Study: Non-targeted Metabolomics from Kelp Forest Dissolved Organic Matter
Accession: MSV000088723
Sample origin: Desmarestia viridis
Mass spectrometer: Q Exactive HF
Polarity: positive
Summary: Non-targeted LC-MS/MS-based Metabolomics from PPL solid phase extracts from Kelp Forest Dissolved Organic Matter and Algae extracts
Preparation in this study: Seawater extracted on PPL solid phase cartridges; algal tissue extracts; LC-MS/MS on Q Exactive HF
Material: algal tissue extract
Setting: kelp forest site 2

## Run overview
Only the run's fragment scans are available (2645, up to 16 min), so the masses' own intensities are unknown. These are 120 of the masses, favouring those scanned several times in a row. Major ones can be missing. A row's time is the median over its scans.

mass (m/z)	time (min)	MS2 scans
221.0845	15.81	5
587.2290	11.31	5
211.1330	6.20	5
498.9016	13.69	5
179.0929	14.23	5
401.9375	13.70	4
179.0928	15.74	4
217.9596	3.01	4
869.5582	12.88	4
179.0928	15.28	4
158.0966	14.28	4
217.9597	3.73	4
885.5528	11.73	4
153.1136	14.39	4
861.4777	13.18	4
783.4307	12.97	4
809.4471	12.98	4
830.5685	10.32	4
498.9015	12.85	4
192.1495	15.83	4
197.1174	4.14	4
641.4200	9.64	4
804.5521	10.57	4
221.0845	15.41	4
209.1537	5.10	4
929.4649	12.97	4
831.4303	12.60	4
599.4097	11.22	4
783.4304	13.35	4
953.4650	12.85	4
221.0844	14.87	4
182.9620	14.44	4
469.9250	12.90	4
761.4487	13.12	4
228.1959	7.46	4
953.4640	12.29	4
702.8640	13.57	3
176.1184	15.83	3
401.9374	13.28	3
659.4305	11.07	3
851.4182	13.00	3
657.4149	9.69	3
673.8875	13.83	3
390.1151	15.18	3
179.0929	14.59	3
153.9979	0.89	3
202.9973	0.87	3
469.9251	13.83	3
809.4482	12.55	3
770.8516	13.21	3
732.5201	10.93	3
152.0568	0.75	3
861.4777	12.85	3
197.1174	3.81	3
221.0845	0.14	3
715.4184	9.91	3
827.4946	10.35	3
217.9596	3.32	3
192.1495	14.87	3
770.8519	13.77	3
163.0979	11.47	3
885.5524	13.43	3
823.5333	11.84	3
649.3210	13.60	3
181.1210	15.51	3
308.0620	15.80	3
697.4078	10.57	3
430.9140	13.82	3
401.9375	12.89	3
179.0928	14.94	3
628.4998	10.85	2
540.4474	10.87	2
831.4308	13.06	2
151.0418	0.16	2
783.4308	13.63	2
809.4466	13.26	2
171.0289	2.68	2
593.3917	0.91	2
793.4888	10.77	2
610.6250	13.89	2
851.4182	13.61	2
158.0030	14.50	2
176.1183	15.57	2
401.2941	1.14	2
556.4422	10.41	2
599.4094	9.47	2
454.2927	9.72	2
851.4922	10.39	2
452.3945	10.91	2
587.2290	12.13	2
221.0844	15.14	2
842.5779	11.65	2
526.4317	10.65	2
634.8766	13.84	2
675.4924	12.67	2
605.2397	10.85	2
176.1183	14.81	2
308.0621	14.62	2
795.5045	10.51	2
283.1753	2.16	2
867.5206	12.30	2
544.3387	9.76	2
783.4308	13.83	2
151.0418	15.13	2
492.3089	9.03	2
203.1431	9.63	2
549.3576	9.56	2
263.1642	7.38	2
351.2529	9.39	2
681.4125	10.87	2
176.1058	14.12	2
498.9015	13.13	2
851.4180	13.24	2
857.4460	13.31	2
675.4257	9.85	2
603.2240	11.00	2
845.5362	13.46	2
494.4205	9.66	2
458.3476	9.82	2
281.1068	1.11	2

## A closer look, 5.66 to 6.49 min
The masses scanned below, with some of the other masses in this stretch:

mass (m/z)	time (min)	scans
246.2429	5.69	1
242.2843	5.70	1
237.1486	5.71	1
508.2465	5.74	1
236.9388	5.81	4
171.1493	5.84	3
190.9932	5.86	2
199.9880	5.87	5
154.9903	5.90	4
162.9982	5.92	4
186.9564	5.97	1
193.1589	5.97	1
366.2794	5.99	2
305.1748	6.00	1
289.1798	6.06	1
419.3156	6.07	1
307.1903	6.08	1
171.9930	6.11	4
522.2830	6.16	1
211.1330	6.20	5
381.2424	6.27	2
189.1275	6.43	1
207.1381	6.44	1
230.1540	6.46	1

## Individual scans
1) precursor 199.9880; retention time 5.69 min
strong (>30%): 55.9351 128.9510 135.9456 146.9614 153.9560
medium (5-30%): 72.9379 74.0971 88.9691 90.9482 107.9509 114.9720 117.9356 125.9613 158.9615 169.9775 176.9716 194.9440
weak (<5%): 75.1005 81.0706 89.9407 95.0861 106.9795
Likely inorganic or metal-containing ion. (p = 0.80)

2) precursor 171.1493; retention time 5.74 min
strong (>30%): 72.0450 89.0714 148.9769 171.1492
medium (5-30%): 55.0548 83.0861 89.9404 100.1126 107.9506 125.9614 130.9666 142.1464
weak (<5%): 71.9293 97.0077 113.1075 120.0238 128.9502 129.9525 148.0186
Tentatively 3-Cyclohexyl-1,1-dimethylurea, CN(C)C(=O)NC1CCCCC1 (C9H18N2O, [M+H]+). (p = 0.59).
Chance of each structure for C9H18N2O [M+H]+: 3-Cyclohexyl-1,1-dimethylurea, CN(C)C(=O)NC1CCCCC1: 59% | something else: 41%
Peak formulas, by exact mass: m/z 55.0548 C4H7+ (C5H12N2O lost) | m/z 72.0450 C3H6NO+ (C6H13N lost) | m/z 83.0861 C6H11+ (C3H8N2O lost) | m/z 89.0714 C3H9N2O+ (C6H10 lost) | m/z 100.1126 C6H14N+ (C3H5NO lost) | m/z 171.1492 C9H19N2O+ precursor

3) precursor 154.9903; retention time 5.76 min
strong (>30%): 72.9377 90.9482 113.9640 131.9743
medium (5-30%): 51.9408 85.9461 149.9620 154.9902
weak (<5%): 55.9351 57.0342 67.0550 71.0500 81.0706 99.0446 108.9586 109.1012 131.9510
Likely inorganic or metal-containing ion. (p = 0.80)

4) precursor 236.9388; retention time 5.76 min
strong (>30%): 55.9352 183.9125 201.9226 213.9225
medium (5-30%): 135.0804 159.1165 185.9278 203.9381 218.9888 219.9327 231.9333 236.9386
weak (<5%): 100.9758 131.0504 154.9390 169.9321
Likely inorganic or metal-containing ion. (p = 0.80)

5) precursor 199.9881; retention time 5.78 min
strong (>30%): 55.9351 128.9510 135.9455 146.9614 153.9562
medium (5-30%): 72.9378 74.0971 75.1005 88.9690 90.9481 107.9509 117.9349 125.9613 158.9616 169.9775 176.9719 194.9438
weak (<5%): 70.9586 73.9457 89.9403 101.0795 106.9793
Likely inorganic or metal-containing ion. (p = 0.80)

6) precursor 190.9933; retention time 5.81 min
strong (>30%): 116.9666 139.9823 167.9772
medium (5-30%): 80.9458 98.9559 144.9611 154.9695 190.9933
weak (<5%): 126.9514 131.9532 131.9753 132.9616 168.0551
Likely inorganic or metal-containing ion. (p = 0.80)

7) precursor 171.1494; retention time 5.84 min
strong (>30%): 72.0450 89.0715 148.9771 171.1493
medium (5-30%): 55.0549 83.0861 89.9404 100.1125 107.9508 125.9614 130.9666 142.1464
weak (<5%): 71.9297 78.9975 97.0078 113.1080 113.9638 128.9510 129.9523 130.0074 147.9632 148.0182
Tentatively 3-Cyclohexyl-1,1-dimethylurea, CN(C)C(=O)NC1CCCCC1 (C9H18N2O, [M+H]+). (p = 0.60).
Chance of each structure for C9H18N2O [M+H]+: 3-Cyclohexyl-1,1-dimethylurea, CN(C)C(=O)NC1CCCCC1: 60% | something else: 40%
Peak formulas, by exact mass: m/z 55.0549 C4H7+ (C5H12N2O lost) | m/z 72.0450 C3H6NO+ (C6H13N lost) | m/z 83.0861 C6H11+ (C3H8N2O lost) | m/z 89.0715 C3H9N2O+ (C6H10 lost) | m/z 100.1125 C6H14N+ (C3H5NO lost) | m/z 171.1493 C9H19N2O+ precursor

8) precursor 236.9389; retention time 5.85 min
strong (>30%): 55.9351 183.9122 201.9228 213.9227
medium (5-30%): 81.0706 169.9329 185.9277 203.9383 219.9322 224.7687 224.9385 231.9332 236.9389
Likely inorganic or metal-containing ion. (p = 0.80)

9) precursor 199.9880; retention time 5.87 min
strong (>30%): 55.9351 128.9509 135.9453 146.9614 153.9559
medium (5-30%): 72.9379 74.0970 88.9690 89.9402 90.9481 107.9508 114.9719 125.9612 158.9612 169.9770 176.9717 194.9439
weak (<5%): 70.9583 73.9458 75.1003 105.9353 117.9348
Likely inorganic or metal-containing ion. (p = 0.80)

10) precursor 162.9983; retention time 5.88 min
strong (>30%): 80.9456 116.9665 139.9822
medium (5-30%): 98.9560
Likely inorganic or metal-containing ion. (p = 0.80)

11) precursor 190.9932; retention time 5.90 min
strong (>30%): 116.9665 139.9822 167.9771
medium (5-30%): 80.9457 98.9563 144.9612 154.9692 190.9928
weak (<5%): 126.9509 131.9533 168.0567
Likely inorganic or metal-containing ion. (p = 0.80)

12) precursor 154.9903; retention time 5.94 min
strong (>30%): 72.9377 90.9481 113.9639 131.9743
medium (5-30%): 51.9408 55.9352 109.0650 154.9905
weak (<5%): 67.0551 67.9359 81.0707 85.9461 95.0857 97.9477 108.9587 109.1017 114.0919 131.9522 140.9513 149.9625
Likely inorganic or metal-containing ion. (p = 0.80)

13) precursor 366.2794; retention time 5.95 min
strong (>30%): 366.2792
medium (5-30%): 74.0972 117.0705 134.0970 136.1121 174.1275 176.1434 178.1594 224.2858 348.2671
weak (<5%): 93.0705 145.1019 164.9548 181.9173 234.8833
Tentative composition C25H36NO+. (p = 0.74).
Chance of each structure for C25H35NO [M+H]+: CC(C)c1cc(O)c(C=Nc2c(C(C)C)cccc2C(C)C)c(C(C)C)c1: 9% | CC1=C2CCC(C)CN2C2CC3C4CCC5=CC(=O)CCC5C4CCC3C12: 5% | something else: 86%
Peak formulas, by exact mass: m/z 74.0972 C4H12N+ | m/z 93.0705 C7H9+ | m/z 117.0705 C9H9+ | m/z 134.0970 C9H12N+ | m/z 136.1121 C9H14N+ | m/z 145.1019 C11H13+ | m/z 174.1275 C12H16N+ (C13H20O lost) | m/z 176.1434 C12H18N+ (C13H18O lost) | m/z 178.1594 C12H20N+ (C13H16O lost) | m/z 366.2792 C25H36NO+ precursor

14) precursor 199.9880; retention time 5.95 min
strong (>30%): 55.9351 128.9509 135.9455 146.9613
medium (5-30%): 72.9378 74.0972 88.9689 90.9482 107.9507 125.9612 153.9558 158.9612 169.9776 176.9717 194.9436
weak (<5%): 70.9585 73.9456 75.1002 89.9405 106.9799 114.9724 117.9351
Likely inorganic or metal-containing ion. (p = 0.80)

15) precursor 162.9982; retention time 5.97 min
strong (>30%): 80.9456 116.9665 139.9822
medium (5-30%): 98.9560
Likely inorganic or metal-containing ion. (p = 0.80)

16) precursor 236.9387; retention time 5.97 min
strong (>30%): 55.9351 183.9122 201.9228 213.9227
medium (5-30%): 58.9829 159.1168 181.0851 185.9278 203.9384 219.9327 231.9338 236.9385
Likely inorganic or metal-containing ion. (p = 0.80)

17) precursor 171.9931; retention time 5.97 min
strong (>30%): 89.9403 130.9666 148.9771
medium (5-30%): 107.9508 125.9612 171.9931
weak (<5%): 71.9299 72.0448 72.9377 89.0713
Likely inorganic or metal-containing ion. (p = 0.80)

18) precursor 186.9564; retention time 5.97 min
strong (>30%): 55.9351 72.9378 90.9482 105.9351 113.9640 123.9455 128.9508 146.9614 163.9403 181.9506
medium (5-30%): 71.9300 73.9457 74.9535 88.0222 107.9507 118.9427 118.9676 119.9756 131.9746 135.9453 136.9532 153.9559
Likely inorganic or metal-containing ion. (p = 0.80)

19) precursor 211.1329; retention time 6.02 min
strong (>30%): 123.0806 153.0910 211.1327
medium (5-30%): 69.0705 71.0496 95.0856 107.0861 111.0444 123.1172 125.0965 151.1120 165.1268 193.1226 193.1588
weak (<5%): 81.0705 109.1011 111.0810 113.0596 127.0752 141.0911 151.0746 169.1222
C12H19O3+; most likely C12H18O3 as [M+H]+. No structure assigned. (p = 0.80).
Peak formulas, by exact mass: m/z 69.0705 C5H9+ (C7H10O3 lost) | m/z 71.0496 C4H7O+ (C8H12O2 lost) | m/z 81.0705 C6H9+ (C6H10O3 lost) | m/z 95.0856 C7H11+ (C5H8O3 lost) | m/z 107.0861 C8H11+ (C4H8O3 lost) | m/z 109.1011 C8H13+ (C4H6O3 lost) | m/z 111.0444 C6H7O2+ (C6H12O lost) | m/z 123.0806 C8H11O+ (C4H8O2 lost) | m/z 123.1172 C9H15+ (C3H4O3 lost) | m/z 125.0965 C8H13O+ (C4H6O2 lost) | m/z 151.1120 C10H15O+ (C2H4O2 lost) | m/z 153.0910 C9H13O2+ (C3H6O lost) | m/z 193.1226 C12H17O2+ (H2O lost) | m/z 211.1327 C12H19O3+ precursor

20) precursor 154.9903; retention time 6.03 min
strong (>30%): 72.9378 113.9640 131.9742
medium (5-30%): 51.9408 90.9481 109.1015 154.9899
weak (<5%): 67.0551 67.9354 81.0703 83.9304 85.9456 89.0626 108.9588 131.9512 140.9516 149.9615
Likely inorganic or metal-containing ion. (p = 0.80)

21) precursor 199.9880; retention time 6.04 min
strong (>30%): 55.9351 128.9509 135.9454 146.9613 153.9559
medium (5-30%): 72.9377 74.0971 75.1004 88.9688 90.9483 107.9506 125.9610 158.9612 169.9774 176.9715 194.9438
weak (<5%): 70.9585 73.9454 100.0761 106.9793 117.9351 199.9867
Likely inorganic or metal-containing ion. (p = 0.80)

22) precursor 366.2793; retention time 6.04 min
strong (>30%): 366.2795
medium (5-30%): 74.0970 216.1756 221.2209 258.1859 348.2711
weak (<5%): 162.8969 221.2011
Tentative composition C25H36NO+.

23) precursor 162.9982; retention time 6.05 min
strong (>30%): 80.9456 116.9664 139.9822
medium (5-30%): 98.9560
Likely inorganic or metal-containing ion. (p = 0.80)

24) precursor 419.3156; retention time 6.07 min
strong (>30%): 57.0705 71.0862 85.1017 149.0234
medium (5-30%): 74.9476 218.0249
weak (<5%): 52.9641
Ion formula C26H43O4+; adduct and structure open. (p = 1.00).
Peak formulas, by exact mass: m/z 57.0705 C4H9+ | m/z 71.0862 C5H11+ | m/z 85.1017 C6H13+ | m/z 149.0234 C8H5O3+

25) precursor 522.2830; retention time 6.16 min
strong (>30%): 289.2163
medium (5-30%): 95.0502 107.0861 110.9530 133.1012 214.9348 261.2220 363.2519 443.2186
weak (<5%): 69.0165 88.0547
By mass alone: 133.1012 C10H13+, 107.0861 C8H11+.

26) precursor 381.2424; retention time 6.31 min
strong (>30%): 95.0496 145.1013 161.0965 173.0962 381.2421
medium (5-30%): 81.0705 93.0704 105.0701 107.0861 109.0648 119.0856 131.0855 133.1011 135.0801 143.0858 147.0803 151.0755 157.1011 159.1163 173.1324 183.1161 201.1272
Ion formula C25H33O3+; adduct and structure open. (p = 0.96).
Peak formulas, by exact mass: m/z 81.0705 C6H9+ | m/z 93.0704 C7H9+ | m/z 95.0496 C6H7O+ | m/z 105.0701 C8H9+ | m/z 107.0861 C8H11+ | m/z 109.0648 C7H9O+ | m/z 119.0856 C9H11+ | m/z 131.0855 C10H11+ | m/z 133.1011 C10H13+ | m/z 135.0801 C9H11O+ | m/z 143.0858 C11H11+ | m/z 145.1013 C11H13+ | m/z 147.0803 C10H11O+ | m/z 151.0755 C9H11O2+ | m/z 157.1011 C12H13+ | m/z 161.0965 C11H13O+ | m/z 173.0962 C12H13O+ | m/z 173.1324 C13H17+ | m/z 201.1272 C14H17O+ (C11H16O2 lost) | m/z 381.2421 C25H33O3+ precursor

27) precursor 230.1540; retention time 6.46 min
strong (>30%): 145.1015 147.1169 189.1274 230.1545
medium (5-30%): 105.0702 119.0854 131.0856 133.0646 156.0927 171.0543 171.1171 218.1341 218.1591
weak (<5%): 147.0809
Ion formula C15H20NO+; adduct and structure open. (p = 0.98).
Peak formulas, by exact mass: m/z 105.0702 C8H9+ (C7H11NO lost) | m/z 119.0854 C9H11+ (C6H9NO lost) | m/z 131.0856 C10H11+ (C5H9NO lost) | m/z 133.0646 C9H9O+ (C6H11N lost) | m/z 145.1015 C11H13+ (C4H7NO lost) | m/z 147.1169 C11H15+ (C4H5NO lost) | m/z 171.1171 C13H15+ (C2H5NO lost) | m/z 189.1274 C13H17O+ (C2H3N lost) | m/z 230.1545 C15H20NO+ precursor

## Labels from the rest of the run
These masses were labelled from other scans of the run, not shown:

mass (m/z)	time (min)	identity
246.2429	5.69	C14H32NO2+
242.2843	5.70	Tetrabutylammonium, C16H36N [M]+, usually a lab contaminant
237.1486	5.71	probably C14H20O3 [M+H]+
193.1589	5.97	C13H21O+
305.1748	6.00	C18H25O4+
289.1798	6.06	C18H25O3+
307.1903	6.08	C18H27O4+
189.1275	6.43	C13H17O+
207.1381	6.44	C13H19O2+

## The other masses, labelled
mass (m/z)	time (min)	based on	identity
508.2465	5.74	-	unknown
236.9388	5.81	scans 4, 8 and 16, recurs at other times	probably an inorganic or metal-containing ion (perhaps background, or a peak's tail)
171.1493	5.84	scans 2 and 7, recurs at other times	tentatively 3-Cyclohexyl-1,1-dimethylurea, C9H18N2O [M+H]+ (perhaps background, or a peak's tail)
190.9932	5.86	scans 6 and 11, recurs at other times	probably an inorganic or metal-containing ion (perhaps background, or a peak's tail)
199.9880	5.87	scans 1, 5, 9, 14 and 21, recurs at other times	probably an inorganic or metal-containing ion (perhaps background, or a peak's tail)
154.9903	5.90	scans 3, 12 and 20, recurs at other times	probably an inorganic or metal-containing ion (perhaps background, or a peak's tail)
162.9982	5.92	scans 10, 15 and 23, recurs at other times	probably an inorganic or metal-containing ion (perhaps background, or a peak's tail)
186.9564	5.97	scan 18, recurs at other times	probably an inorganic or metal-containing ion (perhaps background, or a peak's tail)
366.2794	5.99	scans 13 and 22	tentatively C25H36NO+
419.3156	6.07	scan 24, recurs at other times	C26H43O4+ (perhaps background, or a peak's tail)
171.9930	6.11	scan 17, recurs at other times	probably an inorganic or metal-containing ion (perhaps background, or a peak's tail)
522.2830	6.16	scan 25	unknown
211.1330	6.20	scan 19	probably C12H18O3 [M+H]+
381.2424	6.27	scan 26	C25H33O3+
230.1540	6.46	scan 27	C15H20NO+